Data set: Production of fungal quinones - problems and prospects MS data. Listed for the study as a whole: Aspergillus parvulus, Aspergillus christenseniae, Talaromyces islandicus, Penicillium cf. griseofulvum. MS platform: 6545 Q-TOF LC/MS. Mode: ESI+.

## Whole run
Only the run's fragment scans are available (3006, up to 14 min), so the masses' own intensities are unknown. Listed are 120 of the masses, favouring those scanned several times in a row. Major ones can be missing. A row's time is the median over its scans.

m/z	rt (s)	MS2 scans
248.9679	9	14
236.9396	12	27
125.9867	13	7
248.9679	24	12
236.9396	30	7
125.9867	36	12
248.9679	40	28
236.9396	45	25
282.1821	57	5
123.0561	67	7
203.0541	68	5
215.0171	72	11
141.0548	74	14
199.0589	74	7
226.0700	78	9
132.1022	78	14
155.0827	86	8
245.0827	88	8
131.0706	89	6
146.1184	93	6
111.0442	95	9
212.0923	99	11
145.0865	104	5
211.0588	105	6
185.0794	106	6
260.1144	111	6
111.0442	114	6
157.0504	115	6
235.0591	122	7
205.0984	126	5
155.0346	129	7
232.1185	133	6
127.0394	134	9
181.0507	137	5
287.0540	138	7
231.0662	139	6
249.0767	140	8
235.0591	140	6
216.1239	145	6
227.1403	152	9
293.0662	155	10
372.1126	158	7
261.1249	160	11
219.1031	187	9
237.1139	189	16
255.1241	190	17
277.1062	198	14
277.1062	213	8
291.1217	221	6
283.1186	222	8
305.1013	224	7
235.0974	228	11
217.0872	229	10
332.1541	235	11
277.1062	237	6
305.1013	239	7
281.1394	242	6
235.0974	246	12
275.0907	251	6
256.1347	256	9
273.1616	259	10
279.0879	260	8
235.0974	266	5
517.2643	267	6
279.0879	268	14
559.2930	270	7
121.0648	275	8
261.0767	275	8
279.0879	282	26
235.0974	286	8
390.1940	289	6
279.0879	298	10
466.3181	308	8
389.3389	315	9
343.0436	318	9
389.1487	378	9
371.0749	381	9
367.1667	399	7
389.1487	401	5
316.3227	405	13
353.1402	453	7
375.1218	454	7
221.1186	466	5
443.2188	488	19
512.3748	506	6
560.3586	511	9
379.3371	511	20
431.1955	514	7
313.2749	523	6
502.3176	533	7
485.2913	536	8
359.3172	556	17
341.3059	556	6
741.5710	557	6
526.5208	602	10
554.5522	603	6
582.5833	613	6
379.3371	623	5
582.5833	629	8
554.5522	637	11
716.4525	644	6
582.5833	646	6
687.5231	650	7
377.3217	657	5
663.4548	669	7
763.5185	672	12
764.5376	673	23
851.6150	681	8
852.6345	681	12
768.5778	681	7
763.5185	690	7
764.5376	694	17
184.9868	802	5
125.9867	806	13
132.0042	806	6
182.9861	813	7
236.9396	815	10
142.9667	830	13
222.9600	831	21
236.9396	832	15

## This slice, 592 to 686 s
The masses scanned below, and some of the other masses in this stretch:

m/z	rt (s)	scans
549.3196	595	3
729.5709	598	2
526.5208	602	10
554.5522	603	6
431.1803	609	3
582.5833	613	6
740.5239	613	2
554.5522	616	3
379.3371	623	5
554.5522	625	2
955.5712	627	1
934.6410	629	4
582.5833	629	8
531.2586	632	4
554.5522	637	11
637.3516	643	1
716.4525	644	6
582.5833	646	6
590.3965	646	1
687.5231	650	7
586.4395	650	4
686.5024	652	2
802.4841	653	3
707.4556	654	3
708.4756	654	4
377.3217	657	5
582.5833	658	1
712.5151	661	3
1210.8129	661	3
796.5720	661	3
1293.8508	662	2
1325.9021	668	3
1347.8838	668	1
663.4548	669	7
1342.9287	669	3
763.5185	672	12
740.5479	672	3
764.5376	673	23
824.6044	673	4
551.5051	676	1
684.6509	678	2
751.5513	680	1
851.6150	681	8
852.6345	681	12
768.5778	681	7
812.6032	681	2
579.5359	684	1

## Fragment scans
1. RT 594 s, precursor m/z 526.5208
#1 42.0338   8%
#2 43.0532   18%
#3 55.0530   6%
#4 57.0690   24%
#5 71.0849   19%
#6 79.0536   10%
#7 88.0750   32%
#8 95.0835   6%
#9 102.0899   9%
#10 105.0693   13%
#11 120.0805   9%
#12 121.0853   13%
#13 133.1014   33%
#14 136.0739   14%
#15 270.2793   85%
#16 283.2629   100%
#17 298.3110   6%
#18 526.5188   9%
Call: Fragments: 283.2629 C18H35O2+, 270.2793 C17H36NO+, 133.1014 C10H13+, 57.0690 C4H9+. Composition C33H68NO3+; not identified further. Confidence 0.98.

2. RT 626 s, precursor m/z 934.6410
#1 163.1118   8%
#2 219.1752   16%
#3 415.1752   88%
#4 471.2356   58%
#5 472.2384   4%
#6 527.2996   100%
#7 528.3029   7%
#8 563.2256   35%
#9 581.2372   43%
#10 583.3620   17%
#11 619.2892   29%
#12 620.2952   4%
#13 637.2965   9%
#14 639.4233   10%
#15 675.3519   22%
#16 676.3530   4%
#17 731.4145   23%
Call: [M+NH4]+ of C56H84O10; best candidate, uncertain: CC(C)(C)c1cc(CCC(=O)OCC(CO)(COC(=O)CCc2cc(C(C)(C)C)c(O)c(C(C)(C)C)c2)COC(=O)CCc2cc(C(C)(C)C)c(O)c(C(C)(C)C)c2)cc(C(C)(C)C)c1O. Confidence 0.69.
Ranked candidates for C56H84O10 [M+NH4]+: CC(C)(C)c1cc(CCC(=O)OCC(CO)(COC(=O)CCc2cc(C(C)(C)C)c(O)c(C(C)(C)C)c2)COC(=O)CCc2cc(C(C)(C)C)c(O)c(C(C)(C)C)c2)cc(C(C)(C)C)c1O, p=0.69; something else, p=0.31

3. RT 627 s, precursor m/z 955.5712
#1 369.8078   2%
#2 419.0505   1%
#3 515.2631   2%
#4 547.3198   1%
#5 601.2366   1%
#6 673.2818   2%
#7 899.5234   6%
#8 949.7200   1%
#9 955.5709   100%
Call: Elutes with scan 2, and the two masses fit one molecule, C56H84O10, as [M+NH4]+ there and [M+K]+ here. So this ion is probably C56H84KO10+.

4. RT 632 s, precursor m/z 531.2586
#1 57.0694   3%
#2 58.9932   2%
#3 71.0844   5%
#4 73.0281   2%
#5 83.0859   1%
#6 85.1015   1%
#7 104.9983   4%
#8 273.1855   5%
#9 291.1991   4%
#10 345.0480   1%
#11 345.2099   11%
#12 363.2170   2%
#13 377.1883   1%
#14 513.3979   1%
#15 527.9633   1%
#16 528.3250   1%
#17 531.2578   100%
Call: Small ions: 85.1015 C6H13+, 73.0281 C3H5O2+, 71.0844 C5H11+, 57.0694 C4H9+.

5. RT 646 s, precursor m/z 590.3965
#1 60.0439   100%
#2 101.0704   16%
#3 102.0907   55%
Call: Small ions: 101.0704 C4H9N2O+, 60.0439 C2H6NO+.

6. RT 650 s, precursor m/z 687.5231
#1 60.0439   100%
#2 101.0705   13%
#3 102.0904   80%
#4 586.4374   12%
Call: Small ions: 101.0705 C4H9N2O+, 60.0439 C2H6NO+.

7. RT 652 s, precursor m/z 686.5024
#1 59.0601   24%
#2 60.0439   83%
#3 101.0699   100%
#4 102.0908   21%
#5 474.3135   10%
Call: Small ions: 101.0699 C4H9N2O+, 60.0439 C2H6NO+, 59.0601 C2H7N2+.

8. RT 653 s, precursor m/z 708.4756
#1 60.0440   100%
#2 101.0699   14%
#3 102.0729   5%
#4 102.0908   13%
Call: Small ions: 101.0699 C4H9N2O+, 60.0440 C2H6NO+.

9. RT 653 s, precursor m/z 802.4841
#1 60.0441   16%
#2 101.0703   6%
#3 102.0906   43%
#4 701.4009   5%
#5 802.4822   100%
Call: Small ions: 101.0703 C4H9N2O+, 60.0441 C2H6NO+.

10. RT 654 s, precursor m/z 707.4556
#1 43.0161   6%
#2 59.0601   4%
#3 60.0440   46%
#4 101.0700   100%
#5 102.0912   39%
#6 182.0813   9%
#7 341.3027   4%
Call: Small ions: 101.0700 C4H9N2O+, 60.0440 C2H6NO+.

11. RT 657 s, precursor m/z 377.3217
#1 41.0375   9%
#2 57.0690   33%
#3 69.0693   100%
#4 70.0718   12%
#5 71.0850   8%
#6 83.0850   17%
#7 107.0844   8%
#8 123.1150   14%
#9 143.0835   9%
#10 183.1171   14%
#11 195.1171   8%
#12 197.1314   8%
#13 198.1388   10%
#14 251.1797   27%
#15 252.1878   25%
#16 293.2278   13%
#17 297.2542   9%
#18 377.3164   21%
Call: Assigned ions: 69.0693 C5H9+, 57.0690 C4H9+. C28H41+; most likely C28H44O2 as [M+H-2H2O]+. No structure assigned. Confidence 0.79. Likely class: Steroids and steroid derivatives.
Ranked candidates for C28H44O2 [M+H-2H2O]+: 5,6-Epoxyergosterol, CC(C)C(C)C=CC(C)C1CCC2C3=CC4OC45CC(O)CCC5(C)C3CCC21C, p=0.14; CC(C)C(C)C=CC(C)C1CCC2C3=CCC4(O)CC(O)CCC4(C)C3=CCC21C (in silico), p=0.04; CC(C)C(C)C=CC(C)C1CCC2C3=CC(O)C4=CC(O)CCC4(C)C3CCC21C (in silico), p=0.04; something else, p=0.78

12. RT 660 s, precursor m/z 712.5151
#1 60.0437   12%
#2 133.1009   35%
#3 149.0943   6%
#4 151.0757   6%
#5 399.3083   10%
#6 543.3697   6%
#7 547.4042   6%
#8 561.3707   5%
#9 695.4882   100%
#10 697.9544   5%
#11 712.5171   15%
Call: Small ions: 151.0757 C9H11O2+, 133.1009 C10H13+, 60.0437 C2H6NO+.

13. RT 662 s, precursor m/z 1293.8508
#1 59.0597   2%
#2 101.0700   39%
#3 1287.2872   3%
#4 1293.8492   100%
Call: Small ions: 101.0700 C4H9N2O+, 59.0597 C2H7N2+.

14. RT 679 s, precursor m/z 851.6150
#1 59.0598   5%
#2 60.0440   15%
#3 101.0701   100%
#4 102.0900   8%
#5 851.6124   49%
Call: Small ions: 101.0701 C4H9N2O+, 60.0440 C2H6NO+.

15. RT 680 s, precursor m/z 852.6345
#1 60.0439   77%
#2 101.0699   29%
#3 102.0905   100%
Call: Small ions: 101.0699 C4H9N2O+, 60.0439 C2H6NO+.

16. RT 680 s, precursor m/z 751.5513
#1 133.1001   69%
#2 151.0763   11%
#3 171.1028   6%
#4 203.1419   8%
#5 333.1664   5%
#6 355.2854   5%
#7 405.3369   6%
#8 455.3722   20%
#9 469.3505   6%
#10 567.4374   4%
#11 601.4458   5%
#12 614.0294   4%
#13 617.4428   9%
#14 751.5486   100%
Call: Ion formula probably C47H75O7+. This ion alone may not settle the call. Confidence 0.75.

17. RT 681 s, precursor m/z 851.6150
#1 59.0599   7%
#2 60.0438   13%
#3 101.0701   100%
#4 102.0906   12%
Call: Small ions: 101.0701 C4H9N2O+, 60.0438 C2H6NO+, 59.0599 C2H7N2+.

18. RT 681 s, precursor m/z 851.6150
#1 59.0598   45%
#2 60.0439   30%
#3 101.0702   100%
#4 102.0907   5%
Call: Small ions: 101.0702 C4H9N2O+, 60.0439 C2H6NO+, 59.0598 C2H7N2+.

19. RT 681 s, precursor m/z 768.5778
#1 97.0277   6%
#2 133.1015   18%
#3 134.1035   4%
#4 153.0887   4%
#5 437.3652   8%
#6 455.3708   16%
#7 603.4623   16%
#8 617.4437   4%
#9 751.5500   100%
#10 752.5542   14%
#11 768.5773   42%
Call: C47H78NO7+; most likely C47H74O7 as [M+NH4]+. No structure assigned. A better scan would help confirm this. Confidence 0.75.
Ranked candidates for C47H74O7 [M+NH4]+: CCCCCCCCCCCCCCCCCC(=O)OCC(O)C1OC(c2ccc(CCC)cc2)OC2C(CCC)OC(c3ccc(CCC)cc3)OC12 (in silico), p=0.06; CCCCCCCCCCCCCCCCCC(=O)OC(CO)C1OC(c2ccc(CCC)cc2)OC2C(CCC)OC(c3ccc(CCC)cc3)OC12 (in silico), p=0.04; something else, p=0.90

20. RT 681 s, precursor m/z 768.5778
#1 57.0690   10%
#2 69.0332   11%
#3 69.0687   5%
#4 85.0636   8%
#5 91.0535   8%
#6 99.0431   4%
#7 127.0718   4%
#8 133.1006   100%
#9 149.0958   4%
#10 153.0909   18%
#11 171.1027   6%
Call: C47H78NO7+; most likely C47H74O7 as [M+NH4]+. No structure assigned. Confidence 0.77.
Ranked candidates for C47H74O7 [M+NH4]+: CCCCCCCCCCCCCCCCCC(=O)OCC(O)C1OC(c2ccc(CCC)cc2)OC2C(CCC)OC(c3ccc(CCC)cc3)OC12 (in silico), p=0.08; CCCCCCCCCCCCCCCCCC(=O)OC(CO)C1OC(c2ccc(CCC)cc2)OC2C(CCC)OC(c3ccc(CCC)cc3)OC12 (in silico), p=0.05; something else, p=0.87

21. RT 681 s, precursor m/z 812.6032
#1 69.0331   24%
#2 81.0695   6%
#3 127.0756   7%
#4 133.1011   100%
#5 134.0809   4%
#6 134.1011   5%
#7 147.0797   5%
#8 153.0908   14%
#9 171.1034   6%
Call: Small ions: 133.1011 C10H13+, 127.0756 C7H11O2+, 81.0695 C6H9+.

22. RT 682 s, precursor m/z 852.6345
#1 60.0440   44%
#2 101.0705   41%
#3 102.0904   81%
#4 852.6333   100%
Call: Small ions: 101.0705 C4H9N2O+, 60.0440 C2H6NO+.

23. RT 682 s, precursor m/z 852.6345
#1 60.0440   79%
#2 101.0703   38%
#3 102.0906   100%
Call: Small ions: 101.0703 C4H9N2O+, 60.0440 C2H6NO+.

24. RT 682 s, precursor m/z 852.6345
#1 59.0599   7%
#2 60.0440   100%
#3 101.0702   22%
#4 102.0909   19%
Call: Small ions: 101.0702 C4H9N2O+, 60.0440 C2H6NO+, 59.0599 C2H7N2+.

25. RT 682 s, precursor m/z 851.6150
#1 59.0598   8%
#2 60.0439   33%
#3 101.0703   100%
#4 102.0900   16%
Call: Small ions: 101.0703 C4H9N2O+, 60.0439 C2H6NO+, 59.0598 C2H7N2+.

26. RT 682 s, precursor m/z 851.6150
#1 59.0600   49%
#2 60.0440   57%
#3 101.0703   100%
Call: Small ions: 101.0703 C4H9N2O+, 60.0440 C2H6NO+, 59.0600 C2H7N2+.

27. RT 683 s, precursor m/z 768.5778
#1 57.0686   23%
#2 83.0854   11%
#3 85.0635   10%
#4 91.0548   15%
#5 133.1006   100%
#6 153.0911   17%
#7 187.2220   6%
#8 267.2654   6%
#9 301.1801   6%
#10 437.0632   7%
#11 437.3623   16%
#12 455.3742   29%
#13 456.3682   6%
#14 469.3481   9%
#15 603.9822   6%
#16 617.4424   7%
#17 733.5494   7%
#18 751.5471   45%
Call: Losses from the precursor: NH3 to 751.5471. Ion formula probably C47H78NO7+. A better scan would help confirm this. Confidence 0.79.

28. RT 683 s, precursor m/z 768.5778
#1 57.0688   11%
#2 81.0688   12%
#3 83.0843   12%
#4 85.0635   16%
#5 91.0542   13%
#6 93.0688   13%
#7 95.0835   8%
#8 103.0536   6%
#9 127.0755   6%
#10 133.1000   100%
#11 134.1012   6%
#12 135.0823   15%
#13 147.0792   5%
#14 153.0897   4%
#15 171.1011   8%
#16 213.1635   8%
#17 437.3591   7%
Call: Peaks explained: 133.1000 C10H13+, 93.0688 C7H9+, 91.0542 C7H7+, 85.0635 C5H9O+, 83.0843 C6H11+, 81.0688 C6H9+. C47H78NO7+; most likely C47H74O7 as [M+NH4]+. No structure assigned. Confidence 0.77.
Ranked candidates for C47H74O7 [M+NH4]+: CCCCCCCCCCCCCCCCCC(=O)OCC(O)C1OC(c2ccc(CCC)cc2)OC2C(CCC)OC(c3ccc(CCC)cc3)OC12 (in silico), p=0.08; CCCCCCCCCCCCCCCCCC(=O)OC(CO)C1OC(c2ccc(CCC)cc2)OC2C(CCC)OC(c3ccc(CCC)cc3)OC12 (in silico), p=0.05; something else, p=0.87

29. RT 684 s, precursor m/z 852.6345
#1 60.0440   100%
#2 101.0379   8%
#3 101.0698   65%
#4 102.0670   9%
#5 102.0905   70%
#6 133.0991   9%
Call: Small ions: 101.0698 C4H9N2O+, 101.0379 C8H5+, 60.0440 C2H6NO+.

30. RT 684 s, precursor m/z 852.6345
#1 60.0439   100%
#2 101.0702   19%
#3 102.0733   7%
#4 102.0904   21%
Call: Small ions: 101.0702 C4H9N2O+, 60.0439 C2H6NO+.

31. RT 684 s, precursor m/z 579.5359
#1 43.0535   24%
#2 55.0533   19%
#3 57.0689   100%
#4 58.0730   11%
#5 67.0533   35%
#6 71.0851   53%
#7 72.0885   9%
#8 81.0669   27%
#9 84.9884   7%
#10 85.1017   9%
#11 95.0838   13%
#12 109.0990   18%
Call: Peaks explained: 71.0851 C5H11+, 67.0533 C5H7+, 57.0689 C4H9+. Ion formula probably C37H71O4+. Confidence 0.51.

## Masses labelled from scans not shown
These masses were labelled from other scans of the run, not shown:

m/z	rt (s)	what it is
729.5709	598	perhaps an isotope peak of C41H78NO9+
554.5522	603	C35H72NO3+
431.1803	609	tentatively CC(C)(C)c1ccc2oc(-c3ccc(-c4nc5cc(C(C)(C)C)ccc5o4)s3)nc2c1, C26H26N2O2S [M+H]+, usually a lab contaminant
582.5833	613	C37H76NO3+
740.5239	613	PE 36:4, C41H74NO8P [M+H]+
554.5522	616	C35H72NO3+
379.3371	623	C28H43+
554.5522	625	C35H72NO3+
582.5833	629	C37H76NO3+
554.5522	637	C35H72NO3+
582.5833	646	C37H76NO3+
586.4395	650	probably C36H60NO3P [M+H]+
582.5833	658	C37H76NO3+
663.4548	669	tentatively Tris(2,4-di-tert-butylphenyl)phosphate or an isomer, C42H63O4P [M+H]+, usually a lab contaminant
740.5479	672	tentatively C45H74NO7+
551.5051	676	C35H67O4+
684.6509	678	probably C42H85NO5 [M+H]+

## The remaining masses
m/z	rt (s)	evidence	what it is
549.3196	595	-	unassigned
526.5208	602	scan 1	C33H68NO3+
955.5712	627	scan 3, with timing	probably [M+K]+ of the molecule that gives 934.6410 (C56H84O10), usually a lab contaminant
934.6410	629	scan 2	tentatively CC(C)(C)c1cc(CCC(=O)OCC(CO)(COC(=O)CCc2cc(C(C)(C)C)c(O)c(C(C)(C)C)c2)COC(=O)CCc2cc(C(C)(C)C)c(O)c(C(C)(C)C)c2)cc(C(C)(C)C)c1O, C56H84O10 [M+NH4]+, usually a lab contaminant
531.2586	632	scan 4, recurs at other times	unassigned (perhaps background, or a peak's tail)
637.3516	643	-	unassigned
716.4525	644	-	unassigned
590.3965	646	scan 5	unassigned
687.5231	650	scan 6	unassigned
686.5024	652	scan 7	unassigned
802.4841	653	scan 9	unassigned
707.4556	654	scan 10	unassigned
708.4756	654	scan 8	unassigned
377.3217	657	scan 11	probably C28H44O2 [M+H-2H2O]+
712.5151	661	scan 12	unassigned
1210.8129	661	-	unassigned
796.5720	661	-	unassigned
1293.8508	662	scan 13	unassigned
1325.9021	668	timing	probably [2M+H]+ of the molecule that gives 663.4548 (tentatively Tris(2,4-di-tert-butylphenyl)phosphate or an isomer), usually a lab contaminant
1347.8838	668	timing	probably [2M+Na]+ of the molecule that gives 663.4548 (tentatively Tris(2,4-di-tert-butylphenyl)phosphate or an isomer), usually a lab contaminant
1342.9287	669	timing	probably [2M+NH4]+ of the molecule that gives 663.4548 (tentatively Tris(2,4-di-tert-butylphenyl)phosphate or an isomer), usually a lab contaminant
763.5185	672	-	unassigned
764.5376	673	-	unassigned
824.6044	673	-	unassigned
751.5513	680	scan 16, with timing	probably [M+H]+ of the molecule that gives 768.5778 (C47H74O7)
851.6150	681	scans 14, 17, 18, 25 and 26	unassigned
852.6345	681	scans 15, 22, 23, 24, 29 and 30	unassigned
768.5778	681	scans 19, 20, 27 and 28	probably C47H74O7 [M+NH4]+
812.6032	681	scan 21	unassigned
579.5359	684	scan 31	tentatively C37H71O4+

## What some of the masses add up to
- At 629 s, 2 masses probably come from one molecule, tentatively CC(C)(C)c1cc(CCC(=O)OCC(CO)(COC(=O)CCc2cc(C(C)(C)C)c(O)c(C(C)(C)C)c2)COC(=O)CCc2cc(C(C)(C)C)c(O)c(C(C)(C)C)c2)cc(C(C)(C)C)c1O (C56H84O10), usually a lab contaminant: 934.6410 [M+NH4]+ and 955.5712 [M+K]+.
- At 669 s, 4 masses probably come from one molecule, tentatively Tris(2,4-di-tert-butylphenyl)phosphate or an isomer (C42H63O4P), usually a lab contaminant: 663.4548 [M+H]+, 1325.9021 [2M+H]+, 1347.8838 [2M+Na]+ and 1342.9287 [2M+NH4]+.
- At 681 s, 2 masses probably come from one molecule, C47H74O7: 768.5778 [M+NH4]+ and 751.5513 [M+H]+.